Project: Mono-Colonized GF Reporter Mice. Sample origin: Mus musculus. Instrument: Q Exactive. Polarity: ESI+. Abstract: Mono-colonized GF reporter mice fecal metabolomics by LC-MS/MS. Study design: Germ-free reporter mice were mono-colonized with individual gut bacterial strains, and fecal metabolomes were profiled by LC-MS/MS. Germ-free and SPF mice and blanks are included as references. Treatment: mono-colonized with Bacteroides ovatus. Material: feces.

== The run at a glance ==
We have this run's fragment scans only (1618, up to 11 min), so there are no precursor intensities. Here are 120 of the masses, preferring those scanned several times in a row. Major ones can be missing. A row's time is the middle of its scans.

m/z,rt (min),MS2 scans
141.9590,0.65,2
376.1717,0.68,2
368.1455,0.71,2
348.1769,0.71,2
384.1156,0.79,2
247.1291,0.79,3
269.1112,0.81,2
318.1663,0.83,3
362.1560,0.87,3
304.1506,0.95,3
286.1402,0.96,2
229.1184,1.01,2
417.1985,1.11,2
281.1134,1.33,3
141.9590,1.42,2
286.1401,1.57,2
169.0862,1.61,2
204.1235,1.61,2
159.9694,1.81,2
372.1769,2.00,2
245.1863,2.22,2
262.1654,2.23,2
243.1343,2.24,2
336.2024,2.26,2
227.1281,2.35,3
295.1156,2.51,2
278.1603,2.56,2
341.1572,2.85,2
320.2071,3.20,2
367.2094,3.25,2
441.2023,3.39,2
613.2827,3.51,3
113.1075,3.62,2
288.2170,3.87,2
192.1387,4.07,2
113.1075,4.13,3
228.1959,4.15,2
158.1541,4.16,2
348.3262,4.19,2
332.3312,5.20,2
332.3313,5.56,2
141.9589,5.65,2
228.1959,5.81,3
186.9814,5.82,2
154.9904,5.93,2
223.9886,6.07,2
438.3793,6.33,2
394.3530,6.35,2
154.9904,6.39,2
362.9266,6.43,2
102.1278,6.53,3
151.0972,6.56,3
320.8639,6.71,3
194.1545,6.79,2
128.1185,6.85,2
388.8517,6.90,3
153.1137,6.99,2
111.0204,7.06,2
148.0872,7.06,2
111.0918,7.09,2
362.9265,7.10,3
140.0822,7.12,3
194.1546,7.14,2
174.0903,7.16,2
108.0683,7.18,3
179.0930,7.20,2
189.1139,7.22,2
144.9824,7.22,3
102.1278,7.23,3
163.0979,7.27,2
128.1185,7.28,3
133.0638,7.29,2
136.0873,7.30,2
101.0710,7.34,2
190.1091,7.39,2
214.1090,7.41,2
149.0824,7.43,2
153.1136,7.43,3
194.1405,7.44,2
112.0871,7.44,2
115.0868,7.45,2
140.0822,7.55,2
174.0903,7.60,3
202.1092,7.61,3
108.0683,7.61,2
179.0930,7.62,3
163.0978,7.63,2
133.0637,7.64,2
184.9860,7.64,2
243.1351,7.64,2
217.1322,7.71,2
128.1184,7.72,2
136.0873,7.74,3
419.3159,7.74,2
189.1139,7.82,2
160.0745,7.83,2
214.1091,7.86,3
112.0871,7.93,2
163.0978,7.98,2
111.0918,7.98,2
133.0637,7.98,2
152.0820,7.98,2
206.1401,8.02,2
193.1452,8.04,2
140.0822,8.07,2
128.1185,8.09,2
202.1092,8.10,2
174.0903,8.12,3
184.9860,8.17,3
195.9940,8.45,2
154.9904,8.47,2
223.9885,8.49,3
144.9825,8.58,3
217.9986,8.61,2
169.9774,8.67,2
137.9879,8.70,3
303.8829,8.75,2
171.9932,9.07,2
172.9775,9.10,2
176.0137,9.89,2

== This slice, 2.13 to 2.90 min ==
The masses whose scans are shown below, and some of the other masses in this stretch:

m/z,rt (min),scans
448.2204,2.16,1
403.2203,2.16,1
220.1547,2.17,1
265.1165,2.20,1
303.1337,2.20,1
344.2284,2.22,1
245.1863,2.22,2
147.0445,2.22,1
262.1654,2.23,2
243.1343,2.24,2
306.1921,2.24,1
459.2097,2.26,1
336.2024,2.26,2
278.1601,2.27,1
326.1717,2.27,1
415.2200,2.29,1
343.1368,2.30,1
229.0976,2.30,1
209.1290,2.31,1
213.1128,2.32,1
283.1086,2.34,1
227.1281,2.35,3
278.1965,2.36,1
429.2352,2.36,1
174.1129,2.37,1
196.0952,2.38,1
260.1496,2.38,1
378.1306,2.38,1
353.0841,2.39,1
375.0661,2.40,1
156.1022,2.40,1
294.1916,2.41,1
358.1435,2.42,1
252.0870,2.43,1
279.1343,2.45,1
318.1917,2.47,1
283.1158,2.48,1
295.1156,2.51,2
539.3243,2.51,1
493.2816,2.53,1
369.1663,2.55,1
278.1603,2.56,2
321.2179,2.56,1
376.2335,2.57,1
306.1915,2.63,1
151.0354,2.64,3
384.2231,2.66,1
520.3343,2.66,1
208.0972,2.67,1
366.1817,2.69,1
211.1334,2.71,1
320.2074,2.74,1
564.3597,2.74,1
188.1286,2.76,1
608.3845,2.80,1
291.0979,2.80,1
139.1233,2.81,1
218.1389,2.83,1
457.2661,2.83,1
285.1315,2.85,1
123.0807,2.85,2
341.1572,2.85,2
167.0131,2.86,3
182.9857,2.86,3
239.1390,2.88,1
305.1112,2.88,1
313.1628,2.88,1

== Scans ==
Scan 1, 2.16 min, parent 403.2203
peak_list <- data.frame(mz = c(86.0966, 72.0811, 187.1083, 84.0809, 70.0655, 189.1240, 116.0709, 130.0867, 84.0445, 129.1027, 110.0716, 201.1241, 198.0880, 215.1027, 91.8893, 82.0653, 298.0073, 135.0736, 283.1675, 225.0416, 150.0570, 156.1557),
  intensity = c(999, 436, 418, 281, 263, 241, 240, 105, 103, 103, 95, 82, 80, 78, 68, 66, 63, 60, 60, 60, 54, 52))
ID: C17H31N4O7+; most likely C17H30N4O7 as [M+H]+. No structure assigned. Confidence 0.97. Likely class: Polypeptides.
Assigned peaks:
  m/z 70.0655 C4H8N+
  m/z 72.0811 C4H10N+
  m/z 82.0653 C5H8N+
  m/z 84.0445 C4H6NO+
  m/z 84.0809 C5H10N+
  m/z 86.0966 C5H12N+
  m/z 110.0716 C5H8N3+
  m/z 116.0709 C5H10NO2+
  m/z 129.1027 C6H13N2O+
  m/z 130.0867 C6H12NO2+
  m/z 187.1083 C8H15N2O3+
  m/z 189.1240 C8H17N2O3+
  m/z 198.0880 C8H12N3O3+
  m/z 201.1241 C9H17N2O3+
  m/z 215.1027 C9H15N2O4+ (loss of C8H16N2O3)

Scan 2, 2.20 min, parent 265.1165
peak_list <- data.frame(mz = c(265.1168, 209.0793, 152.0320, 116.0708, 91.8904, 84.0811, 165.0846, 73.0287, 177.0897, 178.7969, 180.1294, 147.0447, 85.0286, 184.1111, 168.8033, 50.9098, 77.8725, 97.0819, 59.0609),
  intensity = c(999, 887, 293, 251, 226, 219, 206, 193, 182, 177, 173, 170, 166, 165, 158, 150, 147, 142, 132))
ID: C11H18N2NaO4+; most likely C11H18N2O4 as [M+Na]+. No structure assigned. Confidence 0.73. Likely class: Carboxylic acids and derivatives. This ion alone may not settle the call.
Assigned peaks:
  m/z 59.0609 C2H7N2+
  m/z 73.0287 C3H5O2+ (loss of C8H13N2NaO2)
  m/z 84.0811 C5H10N+ (loss of C6H8NNaO4)
  m/z 85.0286 C4H5O2+ (loss of C7H13N2NaO2)
  m/z 116.0708 C5H10NO2+ (loss of C6H8NNaO2)
  m/z 147.0447 C9H7O2+
  m/z 152.0320 C5H7NNaO3+ (loss of C6H11NO)
  m/z 177.0897 C9H14NaO2+ (loss of C2H4N2O2)
  m/z 209.0793 C9H14NaO4+ (loss of C2H4N2)
  m/z 265.1168 C11H18N2NaO4+ (precursor)

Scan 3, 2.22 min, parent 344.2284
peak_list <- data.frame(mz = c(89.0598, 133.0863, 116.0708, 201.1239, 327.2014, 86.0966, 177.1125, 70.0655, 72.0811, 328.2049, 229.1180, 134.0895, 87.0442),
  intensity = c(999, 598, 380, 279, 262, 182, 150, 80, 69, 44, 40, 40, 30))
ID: Composition C14H34NO8+; not identified further. Confidence 1.00. Likely class: Organooxygen compounds.
Assigned peaks:
  m/z 89.0598 C4H9O2+
  m/z 133.0863 C6H13O3+
  m/z 177.1125 C8H17O4+
  m/z 327.2014 C14H31O8+ (loss of NH3)

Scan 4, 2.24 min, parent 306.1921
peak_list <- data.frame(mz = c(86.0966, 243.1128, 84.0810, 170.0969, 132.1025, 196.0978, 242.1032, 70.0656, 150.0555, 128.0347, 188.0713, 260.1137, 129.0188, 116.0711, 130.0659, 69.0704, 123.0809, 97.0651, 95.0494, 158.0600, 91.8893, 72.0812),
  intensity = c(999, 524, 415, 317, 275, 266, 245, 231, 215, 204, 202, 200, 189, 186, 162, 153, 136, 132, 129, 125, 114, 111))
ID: Ion formula probably C14H28NO6+. This scan alone may not settle the call. Confidence 0.77.
Assigned peaks:
  m/z 69.0704 C5H9+
  m/z 95.0494 C6H7O+
  m/z 97.0651 C6H9O+
  m/z 123.0809 C8H11O+
  m/z 129.0188 C5H5O4+
  m/z 150.0555 C8H8NO2+
  m/z 158.0600 C10H8NO+

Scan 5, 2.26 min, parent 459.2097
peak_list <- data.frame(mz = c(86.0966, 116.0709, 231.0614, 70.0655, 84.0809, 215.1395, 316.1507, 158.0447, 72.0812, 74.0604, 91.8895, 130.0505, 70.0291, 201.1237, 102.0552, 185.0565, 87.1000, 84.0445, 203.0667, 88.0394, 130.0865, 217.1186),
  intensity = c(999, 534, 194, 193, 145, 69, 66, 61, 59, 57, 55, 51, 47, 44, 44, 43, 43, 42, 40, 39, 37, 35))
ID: C19H31N4O9+; most likely C19H30N4O9 as [M+H]+. No structure assigned. Confidence 0.95. Likely class: Polypeptides.
Assigned peaks:
  m/z 70.0291 C3H4NO+
  m/z 70.0655 C4H8N+
  m/z 72.0812 C4H10N+
  m/z 74.0604 C3H8NO+
  m/z 84.0445 C4H6NO+
  m/z 84.0809 C5H10N+
  m/z 86.0966 C5H12N+
  m/z 102.0552 C4H8NO2+
  m/z 116.0709 C5H10NO2+
  m/z 130.0505 C5H8NO3+
  m/z 158.0447 C6H8NO4+
  m/z 185.0565 C7H9N2O4+
  m/z 201.1237 C9H17N2O3+
  m/z 215.1395 C10H19N2O3+
  m/z 231.0614 C8H11N2O6+
  m/z 316.1507 C13H22N3O6+ (loss of C6H9NO3)
Structure candidates for C19H30N4O9 [M+H]+, most likely first:
  0.05 CC(C)CC(NC(=O)C(CC(=O)O)NC(=O)C(N)CC(=O)O)C(=O)N1CCCC1C(=O)O (in silico)
  0.05 CCC(C)C(NC(=O)C(CC(=O)O)NC(=O)C(N)CC(=O)O)C(=O)N1CCCC1C(=O)O (in silico)
  0.90 none of these

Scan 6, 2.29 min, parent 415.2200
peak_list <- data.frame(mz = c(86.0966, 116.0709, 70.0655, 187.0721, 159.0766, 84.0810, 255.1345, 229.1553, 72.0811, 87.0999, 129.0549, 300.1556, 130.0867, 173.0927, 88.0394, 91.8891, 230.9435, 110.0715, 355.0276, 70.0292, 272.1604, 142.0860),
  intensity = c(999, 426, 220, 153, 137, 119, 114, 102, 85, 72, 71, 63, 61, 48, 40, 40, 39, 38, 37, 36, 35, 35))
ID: C18H31N4O7+; most likely C18H30N4O7 as [M+H]+. No structure assigned. Confidence 0.97.
Assigned peaks:
  m/z 70.0655 C4H8N+
  m/z 72.0811 C4H10N+
  m/z 84.0810 C5H10N+
  m/z 86.0966 C5H12N+
  m/z 116.0709 C5H10NO2+
  m/z 129.0549 C6H9O3+
  m/z 130.0867 C6H12NO2+
  m/z 159.0766 C6H11N2O3+
  m/z 173.0927 C7H13N2O3+
  m/z 187.0721 C7H11N2O4+
  m/z 229.1553 C11H21N2O3+ (loss of C7H10N2O4)
  m/z 255.1345 C12H19N2O4+ (loss of C6H12N2O3)
  m/z 300.1556 C13H22N3O5+ (loss of C5H9NO2)

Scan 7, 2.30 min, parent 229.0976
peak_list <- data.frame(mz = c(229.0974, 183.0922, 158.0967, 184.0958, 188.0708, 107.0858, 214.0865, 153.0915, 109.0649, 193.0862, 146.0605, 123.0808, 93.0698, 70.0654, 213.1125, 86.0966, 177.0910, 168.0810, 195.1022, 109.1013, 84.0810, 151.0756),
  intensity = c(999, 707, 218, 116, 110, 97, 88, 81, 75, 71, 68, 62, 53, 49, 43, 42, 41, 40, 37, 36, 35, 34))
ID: Composition C13H13N2O2+; not identified further. Confidence 1.00.
Assigned peaks:
  m/z 70.0654 C4H8N+ (loss of C9H5NO2)
  m/z 93.0698 C7H9+ (loss of C6H4N2O2)
  m/z 109.0649 C7H9O+ (loss of C6H4N2O)
  m/z 146.0605 C9H8NO+ (loss of C4H5NO)
  m/z 151.0756 C9H11O2+ (loss of C4H2N2)
  m/z 158.0967 C11H12N+ (loss of C2HNO2)
  m/z 168.0810 C12H10N+ (loss of CH3NO2)
  m/z 183.0922 C12H11N2+ (loss of CH2O2)
  m/z 188.0708 C11H10NO2+ (loss of C2H3N)
  m/z 229.0974 C13H13N2O2+ (precursor)

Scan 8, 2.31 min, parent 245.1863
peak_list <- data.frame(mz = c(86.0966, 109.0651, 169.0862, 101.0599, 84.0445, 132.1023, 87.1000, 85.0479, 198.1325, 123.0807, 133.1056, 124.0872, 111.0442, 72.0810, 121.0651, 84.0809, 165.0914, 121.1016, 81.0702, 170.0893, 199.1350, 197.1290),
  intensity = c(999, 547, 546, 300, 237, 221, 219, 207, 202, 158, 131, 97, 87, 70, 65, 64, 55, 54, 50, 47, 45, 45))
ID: Composition C12H25N2O3+; not identified further. Confidence 1.00. Likely class: Carboxylic acids and derivatives. Possibly formed in the source.
Assigned peaks:
  m/z 72.0810 C4H10N+ (loss of C8H15NO3)
  m/z 81.0702 C6H9+ (loss of C6H16N2O3)
  m/z 84.0445 C4H6NO+ (loss of C8H19NO2)
  m/z 84.0809 C5H10N+ (loss of C7H15NO3)
  m/z 86.0966 C5H12N+ (loss of C7H13NO3)
  m/z 101.0599 C5H9O2+ (loss of C7H16N2O)
  m/z 109.0651 C7H9O+
  m/z 111.0442 C6H7O2+
  m/z 121.0651 C8H9O+
  m/z 121.1016 C9H13+
  m/z 123.0807 C8H11O+
  m/z 132.1023 C6H14NO2+ (loss of C6H11NO)
  m/z 197.1290 C10H17N2O2+

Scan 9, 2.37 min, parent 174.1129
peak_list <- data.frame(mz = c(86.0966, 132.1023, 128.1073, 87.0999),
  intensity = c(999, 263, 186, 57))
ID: C8H15NO3, seen as [M+H]+. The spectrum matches N-acetyl-l-leucine, CC(C)CC(NC(C)=O)C(=O)O (MSI level 2). No standard was run, so an isomer is possible. Belongs to Organic acids and derivatives / Carboxylic acids and derivatives.
Assigned peaks:
  m/z 86.0966 C5H12N+ (loss of C3H4O3)
  m/z 128.1073 C7H14NO+ (loss of CH2O2)
  m/z 132.1023 C6H14NO2+ (loss of C2H2O)

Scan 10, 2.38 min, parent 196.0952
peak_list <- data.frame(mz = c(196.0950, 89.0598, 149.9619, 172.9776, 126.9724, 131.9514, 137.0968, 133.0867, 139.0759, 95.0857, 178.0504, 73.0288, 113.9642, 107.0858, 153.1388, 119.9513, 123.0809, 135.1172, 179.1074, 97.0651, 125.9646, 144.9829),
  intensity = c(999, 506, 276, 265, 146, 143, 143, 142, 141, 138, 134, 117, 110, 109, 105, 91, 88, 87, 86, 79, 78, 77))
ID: Elutes with scan 9, and the two masses fit one molecule, C8H15NO3, as [M+H]+ there and [M+Na]+ here. So this ion is probably C8H15NNaO3+.

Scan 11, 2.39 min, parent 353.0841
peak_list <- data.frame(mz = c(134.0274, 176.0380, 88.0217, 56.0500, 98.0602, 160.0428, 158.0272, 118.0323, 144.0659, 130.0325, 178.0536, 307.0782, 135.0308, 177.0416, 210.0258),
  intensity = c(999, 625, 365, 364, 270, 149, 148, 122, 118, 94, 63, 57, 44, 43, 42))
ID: C12H21N2O6S2+; most likely C12H20N2O6S2 as [M+H]+. No structure assigned. Confidence 1.00. Likely class: Carboxylic acids and derivatives.
Assigned peaks:
  m/z 56.0500 C3H6N+
  m/z 88.0217 C3H6NS+
  m/z 98.0602 C5H8NO+
  m/z 118.0323 C4H8NOS+
  m/z 130.0325 C5H8NOS+
  m/z 134.0274 C4H8NO2S+
  m/z 144.0659 C6H10NO3+
  m/z 158.0272 C6H8NO2S+ (loss of C6H13NO4S)
  m/z 160.0428 C6H10NO2S+ (loss of C6H11NO4S)
  m/z 176.0380 C6H10NO3S+ (loss of C6H11NO3S)
  m/z 178.0536 C6H12NO3S+ (loss of C6H9NO3S)
  m/z 210.0258 C6H12NO3S2+ (loss of C6H9NO3)
  m/z 307.0782 C11H19N2O4S2+ (loss of CH2O2)
Structure candidates for C12H20N2O6S2 [M+H]+, most likely first:
  0.48 CC(=O)NC(CCSSCCC(NC(C)=O)C(=O)O)C(=O)O
  0.52 none of these

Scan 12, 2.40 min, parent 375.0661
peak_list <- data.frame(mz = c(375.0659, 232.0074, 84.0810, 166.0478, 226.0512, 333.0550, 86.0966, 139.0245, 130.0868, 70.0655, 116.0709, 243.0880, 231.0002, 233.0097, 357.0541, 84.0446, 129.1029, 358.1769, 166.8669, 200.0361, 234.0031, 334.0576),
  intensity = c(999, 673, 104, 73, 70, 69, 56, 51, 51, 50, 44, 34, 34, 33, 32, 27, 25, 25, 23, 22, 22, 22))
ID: Comes out with scan 11, and the two masses fit one molecule, C12H20N2O6S2, as [M+H]+ there and [M+Na]+ here. The ion is then C12H20N2NaO6S2+.
Assigned peaks:
  m/z 70.0655 C4H8N+
  m/z 84.0446 C4H6NO+
  m/z 84.0810 C5H10N+
  m/z 86.0966 C5H12N+
  m/z 116.0709 C5H10NO2+
  m/z 130.0868 C6H12NO2+
  m/z 166.0478 C6H9NNaO3+
  m/z 226.0512 C8H13NNaO3S+ (loss of C4H7NO3S)
  m/z 231.0002 C5H11O6S2+ (loss of C7H9N2Na)
  m/z 232.0074 C6H11NNaO3S2+ (loss of C6H9NO3)
  m/z 333.0550 C10H18N2NaO5S2+ (loss of C2H2O)
  m/z 357.0541 C12H18N2NaO5S2+ (loss of H2O)
  m/z 375.0659 C12H20N2NaO6S2+ (precursor)

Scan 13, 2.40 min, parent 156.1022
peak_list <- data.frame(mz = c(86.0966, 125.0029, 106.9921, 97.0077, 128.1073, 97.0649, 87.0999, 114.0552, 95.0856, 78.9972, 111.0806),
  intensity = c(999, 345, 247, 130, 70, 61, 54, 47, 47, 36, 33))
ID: Composition C8H14NO2+; not identified further. Confidence 1.00.
Assigned peaks:
  m/z 86.0966 C5H12N+ (loss of C3H2O2)
  m/z 95.0856 C7H11+ (loss of CH3NO2)
  m/z 97.0649 C6H9O+ (loss of C2H5NO)
  m/z 114.0552 C5H8NO2+ (loss of C3H6)
  m/z 128.1073 C7H14NO+ (loss of CO)
Structure candidates for C8H13NO2 [M+H]+, most likely first:
  0.06 4-butyl-2-methyl-4H-1,3-oxazol-5-one, CCCCC1N=C(C)OC1=O
  0.04 2-methyl-4-(2-methylpropyl)-4H-1,3-oxazol-5-one, CC1=NC(CC(C)C)C(=O)O1
  0.90 none of these

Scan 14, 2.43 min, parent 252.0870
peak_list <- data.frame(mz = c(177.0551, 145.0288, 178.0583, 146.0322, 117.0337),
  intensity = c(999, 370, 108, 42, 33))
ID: Composition C12H14NO5+; not identified further. Confidence 0.99.
Assigned peaks:
  m/z 145.0288 C9H5O2+ (loss of C3H9NO3)
  m/z 177.0551 C10H9O3+ (loss of C2H5NO2)

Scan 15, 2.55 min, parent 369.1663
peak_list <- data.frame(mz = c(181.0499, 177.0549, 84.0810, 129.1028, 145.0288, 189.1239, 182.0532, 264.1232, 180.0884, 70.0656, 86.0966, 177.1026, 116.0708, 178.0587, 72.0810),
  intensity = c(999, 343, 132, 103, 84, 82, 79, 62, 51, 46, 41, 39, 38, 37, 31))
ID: C17H25N2O7+; most likely C17H24N2O7 as [M+H]+. No structure assigned. Confidence 0.96. Likely class: Carboxylic acids and derivatives.
Assigned peaks:
  m/z 70.0656 C4H8N+
  m/z 84.0810 C5H10N+
  m/z 86.0966 C5H12N+
  m/z 129.1028 C6H13N2O+
  m/z 145.0288 C9H5O2+
  m/z 177.0549 C10H9O3+ (loss of C7H16N2O4)
  m/z 181.0499 C9H9O4+ (loss of C8H16N2O3)
  m/z 189.1239 C8H17N2O3+ (loss of C9H8O4)
  m/z 264.1232 C14H18NO4+ (loss of C3H7NO3)
Structure candidates for C17H24N2O7 [M+H]+, most likely first:
  0.21 COc1cc(C(=O)NCCCCC(NC(C)=O)C(=O)O)cc(OC)c1O (in silico)
  0.79 none of these

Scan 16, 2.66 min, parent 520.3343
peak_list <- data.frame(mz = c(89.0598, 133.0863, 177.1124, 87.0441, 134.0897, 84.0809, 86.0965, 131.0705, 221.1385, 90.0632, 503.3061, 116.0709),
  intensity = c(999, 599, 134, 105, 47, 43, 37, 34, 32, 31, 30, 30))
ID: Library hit: undecaethylene glycol; C22H46O12; [M+NH4]+; OCCOCCOCCOCCOCCOCCOCCOCCOCCOCCOCCO. Compound class: Organic oxygen compounds / Organooxygen compounds.
Assigned peaks:
  m/z 87.0441 C4H7O2+
  m/z 89.0598 C4H9O2+
  m/z 131.0705 C6H11O3+
  m/z 133.0863 C6H13O3+
  m/z 177.1124 C8H17O4+
  m/z 221.1385 C10H21O5+
  m/z 503.3061 C22H47O12+ (loss of NH3)

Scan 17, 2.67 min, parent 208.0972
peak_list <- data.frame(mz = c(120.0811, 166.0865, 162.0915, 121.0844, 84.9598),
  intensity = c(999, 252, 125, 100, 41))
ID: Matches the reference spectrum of N-acetylphenylalanine. Formula C11H13NO3, ion [M+H]+, structure CC(=O)NC(Cc1ccccc1)C(=O)O. Stereochemistry is not determined. (Carboxylic acids and derivatives).
Assigned peaks:
  m/z 120.0811 C8H10N+ phenylalanine immonium
  m/z 162.0915 C10H12NO+ (loss of CH2O2)
  m/z 166.0865 C9H12NO2+ (loss of C2H2O)

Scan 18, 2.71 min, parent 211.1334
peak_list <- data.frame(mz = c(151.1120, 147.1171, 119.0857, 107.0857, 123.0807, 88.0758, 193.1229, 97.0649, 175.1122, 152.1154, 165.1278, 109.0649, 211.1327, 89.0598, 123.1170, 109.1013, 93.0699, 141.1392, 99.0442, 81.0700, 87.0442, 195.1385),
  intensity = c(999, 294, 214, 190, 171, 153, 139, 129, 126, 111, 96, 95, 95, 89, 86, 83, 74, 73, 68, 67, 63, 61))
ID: C12H19O3+; most likely C12H18O3 as [M+H]+. No structure assigned. Confidence 0.83.
Assigned peaks:
  m/z 81.0700 C6H9+ (loss of C6H10O3)
  m/z 87.0442 C4H7O2+ (loss of C8H12O)
  m/z 93.0699 C7H9+ (loss of C5H10O3)
  m/z 97.0649 C6H9O+ (loss of C6H10O2)
  m/z 99.0442 C5H7O2+ (loss of C7H12O)
  m/z 107.0857 C8H11+ (loss of C4H8O3)
  m/z 109.0649 C7H9O+ (loss of C5H10O2)
  m/z 109.1013 C8H13+ (loss of C4H6O3)
  m/z 119.0857 C9H11+ (loss of C3H8O3)
  m/z 123.0807 C8H11O+ (loss of C4H8O2)
  m/z 123.1170 C9H15+ (loss of C3H4O3)
  m/z 147.1171 C11H15+ (loss of CH2O2 + H2O)
  m/z 151.1120 C10H15O+ (loss of C2H4O2)
  m/z 165.1278 C11H17O+ (loss of CH2O2)
  m/z 175.1122 C12H15O+ (loss of 2 H2O)
  m/z 193.1229 C12H17O2+ (loss of H2O)
  m/z 211.1327 C12H19O3+ (precursor)

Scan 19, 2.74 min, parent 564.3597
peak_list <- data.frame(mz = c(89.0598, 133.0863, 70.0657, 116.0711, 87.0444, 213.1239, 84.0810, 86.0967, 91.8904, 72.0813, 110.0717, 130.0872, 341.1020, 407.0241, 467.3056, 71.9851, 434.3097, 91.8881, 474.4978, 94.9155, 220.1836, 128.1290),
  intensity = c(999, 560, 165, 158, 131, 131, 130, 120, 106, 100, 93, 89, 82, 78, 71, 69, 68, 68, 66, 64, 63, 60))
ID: [M+NH4]+ of C24H50O13, probably dodecaethylene glycol, OCCOCCOCCOCCOCCOCCOCCOCCOCCOCCOCCOCCO. Confidence 0.83. Likely class: Organooxygen compounds.
Assigned peaks:
  m/z 87.0444 C4H7O2+
  m/z 89.0598 C4H9O2+
  m/z 133.0863 C6H13O3+
  m/z 434.3097 C22H44NO7+
Structure candidates for C24H50O13 [M+NH4]+, most likely first:
  0.83 dodecaethylene glycol, OCCOCCOCCOCCOCCOCCOCCOCCOCCOCCOCCOCCO
  0.17 none of these

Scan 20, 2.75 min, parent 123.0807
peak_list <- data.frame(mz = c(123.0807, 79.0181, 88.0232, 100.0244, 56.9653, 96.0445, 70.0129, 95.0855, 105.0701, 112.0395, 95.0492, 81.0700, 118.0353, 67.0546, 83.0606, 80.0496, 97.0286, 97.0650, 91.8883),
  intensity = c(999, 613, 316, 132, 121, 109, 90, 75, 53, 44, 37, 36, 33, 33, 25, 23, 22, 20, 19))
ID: C8H11O+; most likely C8H10O as [M+H]+. No structure assigned.

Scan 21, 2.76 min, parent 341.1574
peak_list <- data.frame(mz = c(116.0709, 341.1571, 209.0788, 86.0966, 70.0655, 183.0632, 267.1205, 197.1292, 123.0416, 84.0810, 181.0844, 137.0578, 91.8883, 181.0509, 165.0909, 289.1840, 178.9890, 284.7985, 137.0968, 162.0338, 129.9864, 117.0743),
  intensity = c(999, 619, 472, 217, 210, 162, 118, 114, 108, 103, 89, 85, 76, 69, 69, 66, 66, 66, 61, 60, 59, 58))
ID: By mass alone: 137.0968 C9H13O+, 116.0709 C5H10NO2+, 86.0966 C5H12N+, 84.0810 C5H10N+, 70.0655 C4H8N+. Formula: undetermined. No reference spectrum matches.

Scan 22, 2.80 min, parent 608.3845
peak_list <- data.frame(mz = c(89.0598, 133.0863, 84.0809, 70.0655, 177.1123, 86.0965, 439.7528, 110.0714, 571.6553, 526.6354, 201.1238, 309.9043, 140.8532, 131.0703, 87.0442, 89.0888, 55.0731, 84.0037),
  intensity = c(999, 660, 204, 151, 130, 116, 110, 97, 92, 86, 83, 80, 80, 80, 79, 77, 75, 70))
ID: Composition C26H58NO14+; not identified further. Confidence 1.00. Likely class: Organooxygen compounds.
Assigned peaks:
  m/z 87.0442 C4H7O2+
  m/z 89.0598 C4H9O2+
  m/z 131.0703 C6H11O3+
  m/z 133.0863 C6H13O3+
  m/z 177.1123 C8H17O4+

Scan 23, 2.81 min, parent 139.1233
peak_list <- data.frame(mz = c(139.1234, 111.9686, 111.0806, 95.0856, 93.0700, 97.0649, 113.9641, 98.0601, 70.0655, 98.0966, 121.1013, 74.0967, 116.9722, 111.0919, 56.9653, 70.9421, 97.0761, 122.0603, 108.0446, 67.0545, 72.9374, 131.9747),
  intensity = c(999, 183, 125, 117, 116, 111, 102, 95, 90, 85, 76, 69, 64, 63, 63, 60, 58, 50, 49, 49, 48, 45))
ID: Ion formula probably C8H15N2+. The call may need more than this one scan.

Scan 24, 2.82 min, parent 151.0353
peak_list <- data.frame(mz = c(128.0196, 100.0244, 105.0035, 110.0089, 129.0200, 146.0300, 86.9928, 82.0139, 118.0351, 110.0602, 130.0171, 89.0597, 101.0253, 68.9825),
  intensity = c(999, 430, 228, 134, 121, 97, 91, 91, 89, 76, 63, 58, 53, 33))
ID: Reads as magnesium adduct ion (MgC5H7N2O2+). Confidence 0.79.

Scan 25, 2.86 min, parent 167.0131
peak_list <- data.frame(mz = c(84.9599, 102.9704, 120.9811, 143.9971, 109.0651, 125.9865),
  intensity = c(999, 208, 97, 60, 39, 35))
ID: Likely inorganic or metal-containing ion. Confidence 0.80.

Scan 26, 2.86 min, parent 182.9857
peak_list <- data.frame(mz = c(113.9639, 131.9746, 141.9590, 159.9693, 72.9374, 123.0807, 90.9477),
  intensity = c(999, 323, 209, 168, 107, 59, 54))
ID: Likely inorganic or metal-containing ion. Confidence 0.80.

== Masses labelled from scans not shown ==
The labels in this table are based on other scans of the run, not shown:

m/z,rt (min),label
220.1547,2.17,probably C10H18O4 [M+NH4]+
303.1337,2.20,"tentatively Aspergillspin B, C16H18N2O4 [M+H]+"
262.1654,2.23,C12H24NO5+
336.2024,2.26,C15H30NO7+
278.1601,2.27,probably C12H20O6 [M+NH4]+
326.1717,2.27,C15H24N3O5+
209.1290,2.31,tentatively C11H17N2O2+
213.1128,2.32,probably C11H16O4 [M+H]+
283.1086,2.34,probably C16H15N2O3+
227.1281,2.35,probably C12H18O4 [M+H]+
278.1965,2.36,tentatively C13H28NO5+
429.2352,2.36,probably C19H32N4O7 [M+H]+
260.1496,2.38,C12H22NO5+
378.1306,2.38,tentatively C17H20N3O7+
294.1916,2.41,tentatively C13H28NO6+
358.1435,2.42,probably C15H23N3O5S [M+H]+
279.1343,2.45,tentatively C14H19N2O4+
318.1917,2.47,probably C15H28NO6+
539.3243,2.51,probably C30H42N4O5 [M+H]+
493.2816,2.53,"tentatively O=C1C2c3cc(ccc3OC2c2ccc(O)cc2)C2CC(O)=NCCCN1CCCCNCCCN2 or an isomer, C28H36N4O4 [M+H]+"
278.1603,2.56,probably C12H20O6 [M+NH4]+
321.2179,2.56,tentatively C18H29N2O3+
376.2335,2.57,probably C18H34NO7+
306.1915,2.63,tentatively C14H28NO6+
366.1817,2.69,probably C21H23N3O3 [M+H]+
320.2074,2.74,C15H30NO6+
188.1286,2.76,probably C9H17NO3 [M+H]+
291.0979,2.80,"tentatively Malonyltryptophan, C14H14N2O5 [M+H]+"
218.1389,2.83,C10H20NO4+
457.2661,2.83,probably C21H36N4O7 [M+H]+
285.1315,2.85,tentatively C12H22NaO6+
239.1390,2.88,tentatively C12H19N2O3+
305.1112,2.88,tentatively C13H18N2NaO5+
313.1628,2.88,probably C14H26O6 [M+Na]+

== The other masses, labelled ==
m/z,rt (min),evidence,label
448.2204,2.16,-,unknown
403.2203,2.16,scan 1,probably C17H30N4O7 [M+H]+
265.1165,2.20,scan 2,probably C11H18N2O4 [M+Na]+
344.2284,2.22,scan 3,C14H34NO8+
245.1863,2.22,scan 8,C12H25N2O3+
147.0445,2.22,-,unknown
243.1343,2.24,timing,probably [M+H]+ of the molecule that gives 265.1165 (C11H18N2O4)
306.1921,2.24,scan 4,tentatively C14H28NO6+
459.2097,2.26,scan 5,probably C19H30N4O9 [M+H]+
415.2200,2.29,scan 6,probably C18H30N4O7 [M+H]+
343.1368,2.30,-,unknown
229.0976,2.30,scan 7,C13H13N2O2+
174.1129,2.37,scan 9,"putatively N-acetyl-l-leucine or an isomer, C8H15NO3 [M+H]+"
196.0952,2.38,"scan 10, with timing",probably [M+Na]+ of the molecule that gives 174.1129 (putatively N-acetyl-l-leucine or an isomer)
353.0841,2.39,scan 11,probably C12H20N2O6S2 [M+H]+
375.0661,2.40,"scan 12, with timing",probably [M+Na]+ of the molecule that gives 353.0841 (C12H20N2O6S2)
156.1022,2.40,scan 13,C8H14NO2+
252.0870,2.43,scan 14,C12H14NO5+
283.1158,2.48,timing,probably [M+Na]+ of the molecule that gives 278.1603 (C12H20O6)
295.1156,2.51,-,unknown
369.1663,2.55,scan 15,probably C17H24N2O7 [M+H]+
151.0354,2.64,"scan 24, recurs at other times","probably a magnesium adduct ion (perhaps background, or a peak's tail)"
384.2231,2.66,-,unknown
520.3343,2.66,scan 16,"putatively undecaethylene glycol, C22H46O12 [M+NH4]+, usually a lab contaminant"
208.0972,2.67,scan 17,"putatively N-acetylphenylalanine, C11H13NO3 [M+H]+"
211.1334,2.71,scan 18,probably C12H18O3 [M+H]+
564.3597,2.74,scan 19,"likely dodecaethylene glycol, C24H50O13 [M+NH4]+, usually a lab contaminant"
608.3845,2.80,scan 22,C26H58NO14+
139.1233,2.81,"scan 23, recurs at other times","tentatively C8H15N2+ (perhaps background, or a peak's tail)"
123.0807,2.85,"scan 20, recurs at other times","probably C8H10O [M+H]+ (perhaps background, or a peak's tail)"
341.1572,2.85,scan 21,unknown
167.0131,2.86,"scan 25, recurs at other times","probably an inorganic or metal-containing ion (perhaps background, or a peak's tail)"
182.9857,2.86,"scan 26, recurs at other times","probably an inorganic or metal-containing ion (perhaps background, or a peak's tail)"

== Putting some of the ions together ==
- At 2.20 min, 2 masses probably come from one molecule, C11H18N2O4: 265.1165 [M+Na]+ and 243.1343 [M+H]+.
- At 2.37 min, 2 masses probably come from one molecule, putatively N-acetyl-l-leucine or an isomer (C8H15NO3): 174.1129 [M+H]+ and 196.0952 [M+Na]+.
- At 2.39 min, 2 masses probably come from one molecule, C12H20N2O6S2: 353.0841 [M+H]+ and 375.0661 [M+Na]+.
- At 2.56 min, 2 masses probably come from one molecule, C12H20O6: 278.1603 [M+NH4]+ and 283.1158 [M+Na]+.